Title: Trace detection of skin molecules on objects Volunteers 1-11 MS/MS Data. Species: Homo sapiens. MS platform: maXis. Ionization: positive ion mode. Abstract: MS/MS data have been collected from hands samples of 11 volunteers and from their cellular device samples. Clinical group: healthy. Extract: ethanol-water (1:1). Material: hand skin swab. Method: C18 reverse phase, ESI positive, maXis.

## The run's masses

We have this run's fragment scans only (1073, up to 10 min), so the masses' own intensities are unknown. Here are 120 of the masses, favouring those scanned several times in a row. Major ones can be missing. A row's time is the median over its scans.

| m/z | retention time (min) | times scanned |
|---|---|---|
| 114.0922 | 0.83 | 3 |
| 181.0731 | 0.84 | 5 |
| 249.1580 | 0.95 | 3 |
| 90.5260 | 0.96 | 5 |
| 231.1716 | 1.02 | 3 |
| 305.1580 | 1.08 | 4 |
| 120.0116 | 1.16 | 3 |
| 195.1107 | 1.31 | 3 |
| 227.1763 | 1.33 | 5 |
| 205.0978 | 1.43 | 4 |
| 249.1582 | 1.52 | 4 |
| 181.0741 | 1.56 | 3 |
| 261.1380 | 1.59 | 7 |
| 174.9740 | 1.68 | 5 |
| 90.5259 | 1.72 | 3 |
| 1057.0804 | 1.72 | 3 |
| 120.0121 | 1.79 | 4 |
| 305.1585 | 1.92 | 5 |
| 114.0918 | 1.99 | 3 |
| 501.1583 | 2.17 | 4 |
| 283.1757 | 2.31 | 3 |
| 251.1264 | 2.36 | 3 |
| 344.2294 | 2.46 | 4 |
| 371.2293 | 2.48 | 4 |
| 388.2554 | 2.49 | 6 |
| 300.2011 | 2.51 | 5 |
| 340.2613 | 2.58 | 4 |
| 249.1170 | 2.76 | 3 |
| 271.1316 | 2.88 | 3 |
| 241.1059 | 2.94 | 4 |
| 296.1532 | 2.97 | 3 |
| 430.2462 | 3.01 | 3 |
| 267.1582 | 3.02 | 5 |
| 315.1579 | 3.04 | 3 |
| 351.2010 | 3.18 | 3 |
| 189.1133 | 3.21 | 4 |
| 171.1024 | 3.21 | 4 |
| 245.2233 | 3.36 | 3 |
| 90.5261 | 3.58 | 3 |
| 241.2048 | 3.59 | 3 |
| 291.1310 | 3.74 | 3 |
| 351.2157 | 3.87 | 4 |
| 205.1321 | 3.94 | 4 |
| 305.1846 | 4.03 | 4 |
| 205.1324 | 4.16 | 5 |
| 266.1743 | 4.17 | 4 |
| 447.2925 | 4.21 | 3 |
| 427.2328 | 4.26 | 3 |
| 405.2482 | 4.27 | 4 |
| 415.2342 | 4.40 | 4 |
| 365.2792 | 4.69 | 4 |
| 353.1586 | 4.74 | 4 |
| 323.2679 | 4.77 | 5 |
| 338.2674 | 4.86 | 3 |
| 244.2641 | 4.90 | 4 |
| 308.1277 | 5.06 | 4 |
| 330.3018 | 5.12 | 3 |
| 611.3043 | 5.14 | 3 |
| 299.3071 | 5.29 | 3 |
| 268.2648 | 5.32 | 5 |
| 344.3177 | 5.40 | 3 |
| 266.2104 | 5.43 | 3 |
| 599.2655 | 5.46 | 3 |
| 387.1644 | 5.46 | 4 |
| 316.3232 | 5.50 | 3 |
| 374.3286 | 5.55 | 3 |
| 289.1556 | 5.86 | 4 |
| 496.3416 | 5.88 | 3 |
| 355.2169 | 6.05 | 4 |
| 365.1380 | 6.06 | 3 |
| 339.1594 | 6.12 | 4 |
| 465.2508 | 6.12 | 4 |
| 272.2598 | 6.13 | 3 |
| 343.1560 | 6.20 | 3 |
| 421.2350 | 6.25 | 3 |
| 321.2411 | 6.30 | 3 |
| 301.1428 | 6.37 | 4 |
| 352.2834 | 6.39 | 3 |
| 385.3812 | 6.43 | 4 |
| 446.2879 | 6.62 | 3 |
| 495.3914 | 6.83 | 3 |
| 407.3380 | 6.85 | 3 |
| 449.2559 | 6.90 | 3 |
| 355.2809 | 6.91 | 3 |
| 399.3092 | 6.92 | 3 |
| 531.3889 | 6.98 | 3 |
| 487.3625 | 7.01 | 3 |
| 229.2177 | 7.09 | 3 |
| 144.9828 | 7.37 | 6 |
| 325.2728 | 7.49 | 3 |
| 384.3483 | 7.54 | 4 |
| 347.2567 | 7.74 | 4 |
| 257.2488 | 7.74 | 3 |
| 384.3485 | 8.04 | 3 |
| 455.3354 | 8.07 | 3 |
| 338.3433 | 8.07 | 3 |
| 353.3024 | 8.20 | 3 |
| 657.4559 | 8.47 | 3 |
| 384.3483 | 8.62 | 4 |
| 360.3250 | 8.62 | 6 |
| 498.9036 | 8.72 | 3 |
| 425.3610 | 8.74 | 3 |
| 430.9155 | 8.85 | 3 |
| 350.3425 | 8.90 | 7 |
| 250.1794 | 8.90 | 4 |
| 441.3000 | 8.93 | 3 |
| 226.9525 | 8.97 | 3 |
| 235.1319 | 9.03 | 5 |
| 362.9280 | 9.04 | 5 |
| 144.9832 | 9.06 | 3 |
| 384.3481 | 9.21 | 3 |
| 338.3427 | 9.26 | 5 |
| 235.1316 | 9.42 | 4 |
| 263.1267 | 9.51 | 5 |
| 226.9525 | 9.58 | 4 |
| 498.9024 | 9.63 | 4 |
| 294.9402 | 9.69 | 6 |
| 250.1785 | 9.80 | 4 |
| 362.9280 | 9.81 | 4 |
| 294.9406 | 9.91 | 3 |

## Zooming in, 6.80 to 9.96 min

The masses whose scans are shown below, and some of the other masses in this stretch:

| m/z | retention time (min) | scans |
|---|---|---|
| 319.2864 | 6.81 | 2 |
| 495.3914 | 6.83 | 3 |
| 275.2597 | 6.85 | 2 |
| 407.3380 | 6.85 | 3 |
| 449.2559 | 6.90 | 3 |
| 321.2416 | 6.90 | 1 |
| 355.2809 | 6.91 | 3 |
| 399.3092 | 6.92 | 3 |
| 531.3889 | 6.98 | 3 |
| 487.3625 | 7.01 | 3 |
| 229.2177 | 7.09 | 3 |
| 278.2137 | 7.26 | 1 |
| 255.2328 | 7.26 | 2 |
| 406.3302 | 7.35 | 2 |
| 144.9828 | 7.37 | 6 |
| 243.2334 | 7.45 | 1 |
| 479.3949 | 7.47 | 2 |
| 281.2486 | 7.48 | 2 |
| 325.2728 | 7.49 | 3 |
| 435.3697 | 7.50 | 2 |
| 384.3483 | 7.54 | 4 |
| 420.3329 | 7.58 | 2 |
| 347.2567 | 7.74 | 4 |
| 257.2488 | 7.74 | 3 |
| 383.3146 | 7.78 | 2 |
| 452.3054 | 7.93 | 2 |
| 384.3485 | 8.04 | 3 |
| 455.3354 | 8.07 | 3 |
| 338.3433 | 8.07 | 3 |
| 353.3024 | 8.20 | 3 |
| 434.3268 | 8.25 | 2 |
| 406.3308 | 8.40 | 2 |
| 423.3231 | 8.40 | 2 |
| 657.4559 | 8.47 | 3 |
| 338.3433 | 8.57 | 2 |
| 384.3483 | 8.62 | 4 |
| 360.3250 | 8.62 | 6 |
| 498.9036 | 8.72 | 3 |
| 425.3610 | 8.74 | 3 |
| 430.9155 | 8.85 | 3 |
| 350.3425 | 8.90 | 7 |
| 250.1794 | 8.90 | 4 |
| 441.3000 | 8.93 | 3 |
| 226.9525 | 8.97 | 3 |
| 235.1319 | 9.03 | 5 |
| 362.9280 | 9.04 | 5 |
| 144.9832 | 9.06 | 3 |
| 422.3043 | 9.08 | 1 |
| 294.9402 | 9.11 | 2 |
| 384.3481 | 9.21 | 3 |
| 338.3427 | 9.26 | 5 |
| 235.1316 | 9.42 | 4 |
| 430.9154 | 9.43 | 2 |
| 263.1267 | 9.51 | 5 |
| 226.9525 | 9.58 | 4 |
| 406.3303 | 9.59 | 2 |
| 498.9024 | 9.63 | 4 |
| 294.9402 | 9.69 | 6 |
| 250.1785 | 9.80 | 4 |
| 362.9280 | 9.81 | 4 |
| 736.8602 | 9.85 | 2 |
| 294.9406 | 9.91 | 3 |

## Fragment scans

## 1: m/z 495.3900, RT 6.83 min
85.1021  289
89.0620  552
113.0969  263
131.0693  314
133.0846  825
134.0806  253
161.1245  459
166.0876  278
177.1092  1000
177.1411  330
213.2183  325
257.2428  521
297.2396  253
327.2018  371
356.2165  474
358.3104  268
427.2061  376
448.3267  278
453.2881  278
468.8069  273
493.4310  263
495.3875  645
Ion formula probably C26H55O8+. A better scan would help confirm this. Much of the strong signal is not assigned to this ion.

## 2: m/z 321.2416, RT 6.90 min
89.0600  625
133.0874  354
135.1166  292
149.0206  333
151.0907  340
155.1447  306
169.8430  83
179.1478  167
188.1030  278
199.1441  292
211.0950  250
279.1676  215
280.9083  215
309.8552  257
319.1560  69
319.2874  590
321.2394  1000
Small ions: 135.1166 C10H15+, 89.0600 C4H9O2+. No confident formula. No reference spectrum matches.

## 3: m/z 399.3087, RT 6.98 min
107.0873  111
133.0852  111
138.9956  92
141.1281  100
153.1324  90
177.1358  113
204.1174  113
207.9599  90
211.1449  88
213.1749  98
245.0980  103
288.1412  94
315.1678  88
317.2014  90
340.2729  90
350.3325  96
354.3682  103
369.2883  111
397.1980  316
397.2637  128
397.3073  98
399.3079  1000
Small ions: 141.1281 C9H17O+. No confident formula. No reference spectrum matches.

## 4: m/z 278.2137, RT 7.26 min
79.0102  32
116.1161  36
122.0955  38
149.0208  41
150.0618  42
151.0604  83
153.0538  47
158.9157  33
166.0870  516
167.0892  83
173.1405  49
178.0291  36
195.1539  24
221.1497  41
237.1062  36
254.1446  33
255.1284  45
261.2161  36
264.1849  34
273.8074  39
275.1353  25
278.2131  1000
2-Ethylhexyl 4-(dimethylamino)benzoate, CCCCC(CC)COC(=O)c1ccc(N(C)C)cc1 or a close isomer (C17H27NO2, [M+H]+). Estimated probability 0.95. Likely class: Benzene and substituted derivatives.
Fragment ions: 122.0955: C8H12N+ (C9H16O2 lost); 166.0870: C9H12NO2+ (C8H16 lost); 278.2131: C17H28NO2+ (precursor)
Possible structures for C17H27NO2 [M+H]+ (probability): 2-Ethylhexyl 4-(dimethylamino)benzoate, CCCCC(CC)COC(=O)c1ccc(N(C)C)cc1, p=44%; Terbucarb, CNC(=O)Oc1c(C(C)(C)C)cc(C)cc1C(C)(C)C, p=15%; octyl 4-(dimethylamino)benzoate, CCCCCCCCOC(=O)c1ccc(N(C)C)cc1, p=6%; not listed, p=35%

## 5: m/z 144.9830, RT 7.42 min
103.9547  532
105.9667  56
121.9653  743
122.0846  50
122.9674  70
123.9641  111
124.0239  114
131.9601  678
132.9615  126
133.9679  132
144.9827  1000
Reads as inorganic or metal-containing ion. Estimated probability 0.80.

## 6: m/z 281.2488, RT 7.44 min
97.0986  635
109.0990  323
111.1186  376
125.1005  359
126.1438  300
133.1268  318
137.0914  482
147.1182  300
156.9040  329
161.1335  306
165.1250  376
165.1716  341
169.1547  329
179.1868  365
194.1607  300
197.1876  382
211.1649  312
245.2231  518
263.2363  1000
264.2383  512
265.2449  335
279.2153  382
A weak lead: FA 18:2, C18H32O2, [M+H]+. Much of the strong signal is not assigned to this ion.

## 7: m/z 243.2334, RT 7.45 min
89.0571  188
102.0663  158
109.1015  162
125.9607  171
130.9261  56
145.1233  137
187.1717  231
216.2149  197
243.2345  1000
Small ions: 145.1233 C8H17O2+. No confident formula. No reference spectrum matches.

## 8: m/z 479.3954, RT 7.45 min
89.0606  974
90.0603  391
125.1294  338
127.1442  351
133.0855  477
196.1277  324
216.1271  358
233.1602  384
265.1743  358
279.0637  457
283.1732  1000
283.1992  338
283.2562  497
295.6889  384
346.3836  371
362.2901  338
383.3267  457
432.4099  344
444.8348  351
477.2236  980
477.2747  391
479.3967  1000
Ion formula probably C26H55O7+. A better scan would help confirm this. Much of the strong signal is not assigned to this ion.

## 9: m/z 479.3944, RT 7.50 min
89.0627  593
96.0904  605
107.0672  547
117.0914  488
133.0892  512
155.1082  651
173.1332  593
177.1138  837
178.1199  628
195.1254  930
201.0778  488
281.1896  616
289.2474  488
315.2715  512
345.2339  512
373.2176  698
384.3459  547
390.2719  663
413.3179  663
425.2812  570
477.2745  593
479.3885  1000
Ion formula probably C26H55O7+. A better scan would help confirm this. Much of the strong signal is not assigned to this ion.

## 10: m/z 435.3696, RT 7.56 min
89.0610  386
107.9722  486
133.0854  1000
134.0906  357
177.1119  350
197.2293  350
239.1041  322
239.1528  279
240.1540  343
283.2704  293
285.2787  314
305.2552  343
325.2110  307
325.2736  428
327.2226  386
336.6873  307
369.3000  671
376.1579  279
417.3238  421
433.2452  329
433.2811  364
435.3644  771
Ion formula probably C24H51O6+. The call may need more than this one scan. Much of the strong signal is not assigned to this ion.

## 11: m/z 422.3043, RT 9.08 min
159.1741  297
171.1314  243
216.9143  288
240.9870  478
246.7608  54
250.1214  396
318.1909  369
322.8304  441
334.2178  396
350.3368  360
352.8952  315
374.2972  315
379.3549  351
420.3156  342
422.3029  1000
Mass differences fit CH4S to 374.2972. Small ions: 159.1741 C10H23O+. No confident formula. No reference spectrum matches.

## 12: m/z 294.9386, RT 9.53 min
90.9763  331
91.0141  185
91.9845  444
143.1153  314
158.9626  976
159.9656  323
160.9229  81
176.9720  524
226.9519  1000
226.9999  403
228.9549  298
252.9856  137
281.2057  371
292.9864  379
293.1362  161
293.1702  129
Reads as salt cluster ion. A better scan would help confirm this. Estimated probability 0.93.

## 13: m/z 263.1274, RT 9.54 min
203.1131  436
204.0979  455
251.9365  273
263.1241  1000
Ion formula probably C13H20NaO4+. A better scan would help confirm this.

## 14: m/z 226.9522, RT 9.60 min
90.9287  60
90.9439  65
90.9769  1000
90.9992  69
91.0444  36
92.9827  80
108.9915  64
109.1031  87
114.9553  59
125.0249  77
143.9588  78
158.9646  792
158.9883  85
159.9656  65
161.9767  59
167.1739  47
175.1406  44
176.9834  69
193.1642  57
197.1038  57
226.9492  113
Reads as salt cluster ion. Estimated probability 0.80.

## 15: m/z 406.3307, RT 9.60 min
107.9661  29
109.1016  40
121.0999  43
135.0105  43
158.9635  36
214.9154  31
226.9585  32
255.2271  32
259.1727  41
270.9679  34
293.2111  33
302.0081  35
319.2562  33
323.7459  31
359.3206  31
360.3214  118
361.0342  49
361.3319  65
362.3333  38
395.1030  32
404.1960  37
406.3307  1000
The ion is C23H45NNaO3+. Another ion of the same compound would help confirm this.

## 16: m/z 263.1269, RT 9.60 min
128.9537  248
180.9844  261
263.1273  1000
Ion formula probably C13H20NaO4+. A better scan would help confirm this.

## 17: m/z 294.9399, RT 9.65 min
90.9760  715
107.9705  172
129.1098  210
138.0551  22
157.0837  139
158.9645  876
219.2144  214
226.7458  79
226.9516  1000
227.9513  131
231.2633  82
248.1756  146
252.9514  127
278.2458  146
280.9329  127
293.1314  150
Reads as salt cluster ion. Estimated probability 0.80.

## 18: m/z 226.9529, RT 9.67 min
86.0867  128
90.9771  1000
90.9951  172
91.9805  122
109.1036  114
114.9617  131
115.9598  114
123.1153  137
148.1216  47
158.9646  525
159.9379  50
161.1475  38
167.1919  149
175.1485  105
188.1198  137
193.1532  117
Reads as salt cluster ion. A better scan would help confirm this. Estimated probability 0.95.

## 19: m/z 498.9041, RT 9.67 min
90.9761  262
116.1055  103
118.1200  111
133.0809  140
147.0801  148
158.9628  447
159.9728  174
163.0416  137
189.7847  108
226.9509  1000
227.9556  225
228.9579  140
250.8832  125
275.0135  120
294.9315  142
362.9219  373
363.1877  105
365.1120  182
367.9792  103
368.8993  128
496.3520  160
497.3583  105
Reads as salt cluster ion. A better scan would help confirm this. Estimated probability 0.72.

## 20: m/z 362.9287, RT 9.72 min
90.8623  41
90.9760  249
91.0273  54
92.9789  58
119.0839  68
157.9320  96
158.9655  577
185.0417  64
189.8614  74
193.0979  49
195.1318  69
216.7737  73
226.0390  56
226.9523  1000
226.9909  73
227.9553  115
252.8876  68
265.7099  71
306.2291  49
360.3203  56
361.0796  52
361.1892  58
Reads as salt cluster ion. Estimated probability 0.80.

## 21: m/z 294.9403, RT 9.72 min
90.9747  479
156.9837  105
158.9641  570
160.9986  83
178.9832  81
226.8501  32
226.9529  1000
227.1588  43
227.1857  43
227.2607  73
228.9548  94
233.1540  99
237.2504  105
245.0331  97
Reads as salt cluster ion. A better scan would help confirm this. Estimated probability 0.94.

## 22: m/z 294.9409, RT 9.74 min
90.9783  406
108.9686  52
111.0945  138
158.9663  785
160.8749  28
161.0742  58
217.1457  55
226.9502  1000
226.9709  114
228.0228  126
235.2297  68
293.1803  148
Reads as salt cluster ion. Estimated probability 0.80.

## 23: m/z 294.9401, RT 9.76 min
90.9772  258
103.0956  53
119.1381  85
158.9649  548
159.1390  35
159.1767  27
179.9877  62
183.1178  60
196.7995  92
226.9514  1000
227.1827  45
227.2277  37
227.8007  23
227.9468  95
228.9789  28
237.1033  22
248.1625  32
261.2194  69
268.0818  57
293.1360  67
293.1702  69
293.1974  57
Reads as salt cluster ion. A better scan would help confirm this. Estimated probability 0.94.

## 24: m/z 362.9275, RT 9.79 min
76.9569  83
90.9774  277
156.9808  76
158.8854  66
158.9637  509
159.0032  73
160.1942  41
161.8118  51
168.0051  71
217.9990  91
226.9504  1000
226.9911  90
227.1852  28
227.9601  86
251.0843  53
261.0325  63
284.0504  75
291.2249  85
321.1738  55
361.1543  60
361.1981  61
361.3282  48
Reads as salt cluster ion. Estimated probability 0.80.

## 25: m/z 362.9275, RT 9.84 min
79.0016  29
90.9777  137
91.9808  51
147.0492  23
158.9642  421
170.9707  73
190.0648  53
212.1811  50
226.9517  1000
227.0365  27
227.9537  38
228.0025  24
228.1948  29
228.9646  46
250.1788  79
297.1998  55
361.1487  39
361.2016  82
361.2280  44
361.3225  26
Reads as salt cluster ion. Estimated probability 0.80.

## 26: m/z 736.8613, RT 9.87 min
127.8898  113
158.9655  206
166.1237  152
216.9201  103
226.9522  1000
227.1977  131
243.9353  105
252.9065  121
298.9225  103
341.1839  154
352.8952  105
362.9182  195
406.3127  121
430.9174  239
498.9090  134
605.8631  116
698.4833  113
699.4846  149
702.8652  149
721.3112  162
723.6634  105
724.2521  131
Mass differences fit H2S to 702.8652. Small ions: 166.1237 C10H16NO+. No confident formula. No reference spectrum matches.

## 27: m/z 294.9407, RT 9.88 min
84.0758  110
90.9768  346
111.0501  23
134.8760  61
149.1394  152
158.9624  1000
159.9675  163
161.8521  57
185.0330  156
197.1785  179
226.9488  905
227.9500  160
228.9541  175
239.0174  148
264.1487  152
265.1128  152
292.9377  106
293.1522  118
Reads as salt cluster ion. Estimated probability 0.80.

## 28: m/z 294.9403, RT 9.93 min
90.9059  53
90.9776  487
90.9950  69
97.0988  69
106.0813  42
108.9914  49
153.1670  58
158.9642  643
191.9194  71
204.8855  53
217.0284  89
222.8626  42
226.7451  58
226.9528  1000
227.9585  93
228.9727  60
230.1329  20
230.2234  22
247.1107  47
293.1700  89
Reads as salt cluster ion. Estimated probability 0.80.

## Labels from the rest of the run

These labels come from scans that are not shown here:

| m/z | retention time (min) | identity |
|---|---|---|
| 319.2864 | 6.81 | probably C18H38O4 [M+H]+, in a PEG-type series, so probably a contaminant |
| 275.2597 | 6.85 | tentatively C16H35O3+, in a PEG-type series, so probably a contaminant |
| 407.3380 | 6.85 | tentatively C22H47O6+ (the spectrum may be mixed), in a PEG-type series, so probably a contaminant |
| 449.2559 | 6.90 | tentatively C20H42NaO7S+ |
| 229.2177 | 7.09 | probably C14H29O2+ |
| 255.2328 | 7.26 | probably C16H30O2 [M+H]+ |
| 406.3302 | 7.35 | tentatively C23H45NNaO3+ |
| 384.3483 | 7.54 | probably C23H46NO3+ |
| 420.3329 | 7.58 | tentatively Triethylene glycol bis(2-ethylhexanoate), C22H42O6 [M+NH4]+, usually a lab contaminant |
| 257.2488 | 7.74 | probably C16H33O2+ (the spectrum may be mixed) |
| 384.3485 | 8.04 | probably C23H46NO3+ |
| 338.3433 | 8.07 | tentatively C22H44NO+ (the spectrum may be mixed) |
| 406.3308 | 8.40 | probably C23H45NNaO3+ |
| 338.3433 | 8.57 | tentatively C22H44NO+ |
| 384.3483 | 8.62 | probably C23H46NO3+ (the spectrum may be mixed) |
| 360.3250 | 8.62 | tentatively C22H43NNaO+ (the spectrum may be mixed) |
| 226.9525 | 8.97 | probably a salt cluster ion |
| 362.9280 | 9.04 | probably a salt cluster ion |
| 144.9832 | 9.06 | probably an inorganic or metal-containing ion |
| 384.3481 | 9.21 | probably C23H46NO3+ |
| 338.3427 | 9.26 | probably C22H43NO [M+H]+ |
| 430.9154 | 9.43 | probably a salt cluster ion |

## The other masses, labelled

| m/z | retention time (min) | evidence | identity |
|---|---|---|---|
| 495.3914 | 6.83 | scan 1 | tentatively C26H55O8+ (the spectrum may be mixed), in a PEG-type series, so probably a contaminant |
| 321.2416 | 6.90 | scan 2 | no label |
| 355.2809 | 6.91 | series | likely an ethoxylated polymer, one of a series with steps of C2H4O |
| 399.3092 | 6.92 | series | likely an ethoxylated polymer, one of a series with steps of C2H4O |
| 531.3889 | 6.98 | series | likely an ethoxylated polymer, one of a series with steps of C2H4O |
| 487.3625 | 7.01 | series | likely an ethoxylated polymer, one of a series with steps of C2H4O |
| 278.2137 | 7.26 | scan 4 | 2-Ethylhexyl 4-(dimethylamino)benzoate or an isomer, C17H27NO2 [M+H]+ |
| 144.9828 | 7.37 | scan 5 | probably an inorganic or metal-containing ion |
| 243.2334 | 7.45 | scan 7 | no label |
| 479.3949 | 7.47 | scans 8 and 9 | tentatively C26H55O7+ (the spectrum may be mixed), in a PEG-type series, so probably a contaminant |
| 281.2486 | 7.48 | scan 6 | tentatively FA 18:2, C18H32O2 [M+H]+ (the spectrum may be mixed) |
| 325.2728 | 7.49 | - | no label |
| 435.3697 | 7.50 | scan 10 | tentatively C24H51O6+ (the spectrum may be mixed), in a PEG-type series, so probably a contaminant |
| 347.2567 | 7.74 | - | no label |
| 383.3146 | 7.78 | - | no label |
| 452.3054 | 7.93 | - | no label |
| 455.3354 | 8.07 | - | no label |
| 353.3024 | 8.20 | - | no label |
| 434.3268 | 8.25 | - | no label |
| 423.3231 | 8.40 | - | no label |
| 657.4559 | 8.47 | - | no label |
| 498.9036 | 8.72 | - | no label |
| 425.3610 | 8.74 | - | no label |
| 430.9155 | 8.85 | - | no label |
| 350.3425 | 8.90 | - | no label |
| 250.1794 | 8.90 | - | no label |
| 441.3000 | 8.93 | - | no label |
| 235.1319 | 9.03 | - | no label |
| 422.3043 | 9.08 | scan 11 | no label |
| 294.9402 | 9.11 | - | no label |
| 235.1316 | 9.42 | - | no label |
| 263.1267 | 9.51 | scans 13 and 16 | tentatively C13H20NaO4+ |
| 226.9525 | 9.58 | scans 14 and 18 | probably a salt cluster ion |
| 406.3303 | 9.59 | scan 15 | probably C23H45NNaO3+ |
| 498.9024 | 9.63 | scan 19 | probably a salt cluster ion |
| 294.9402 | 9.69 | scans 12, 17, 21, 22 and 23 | probably a salt cluster ion |
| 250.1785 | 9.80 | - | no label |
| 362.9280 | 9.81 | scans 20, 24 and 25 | probably a salt cluster ion |
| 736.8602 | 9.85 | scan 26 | no label |
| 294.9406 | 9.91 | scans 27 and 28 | probably a salt cluster ion |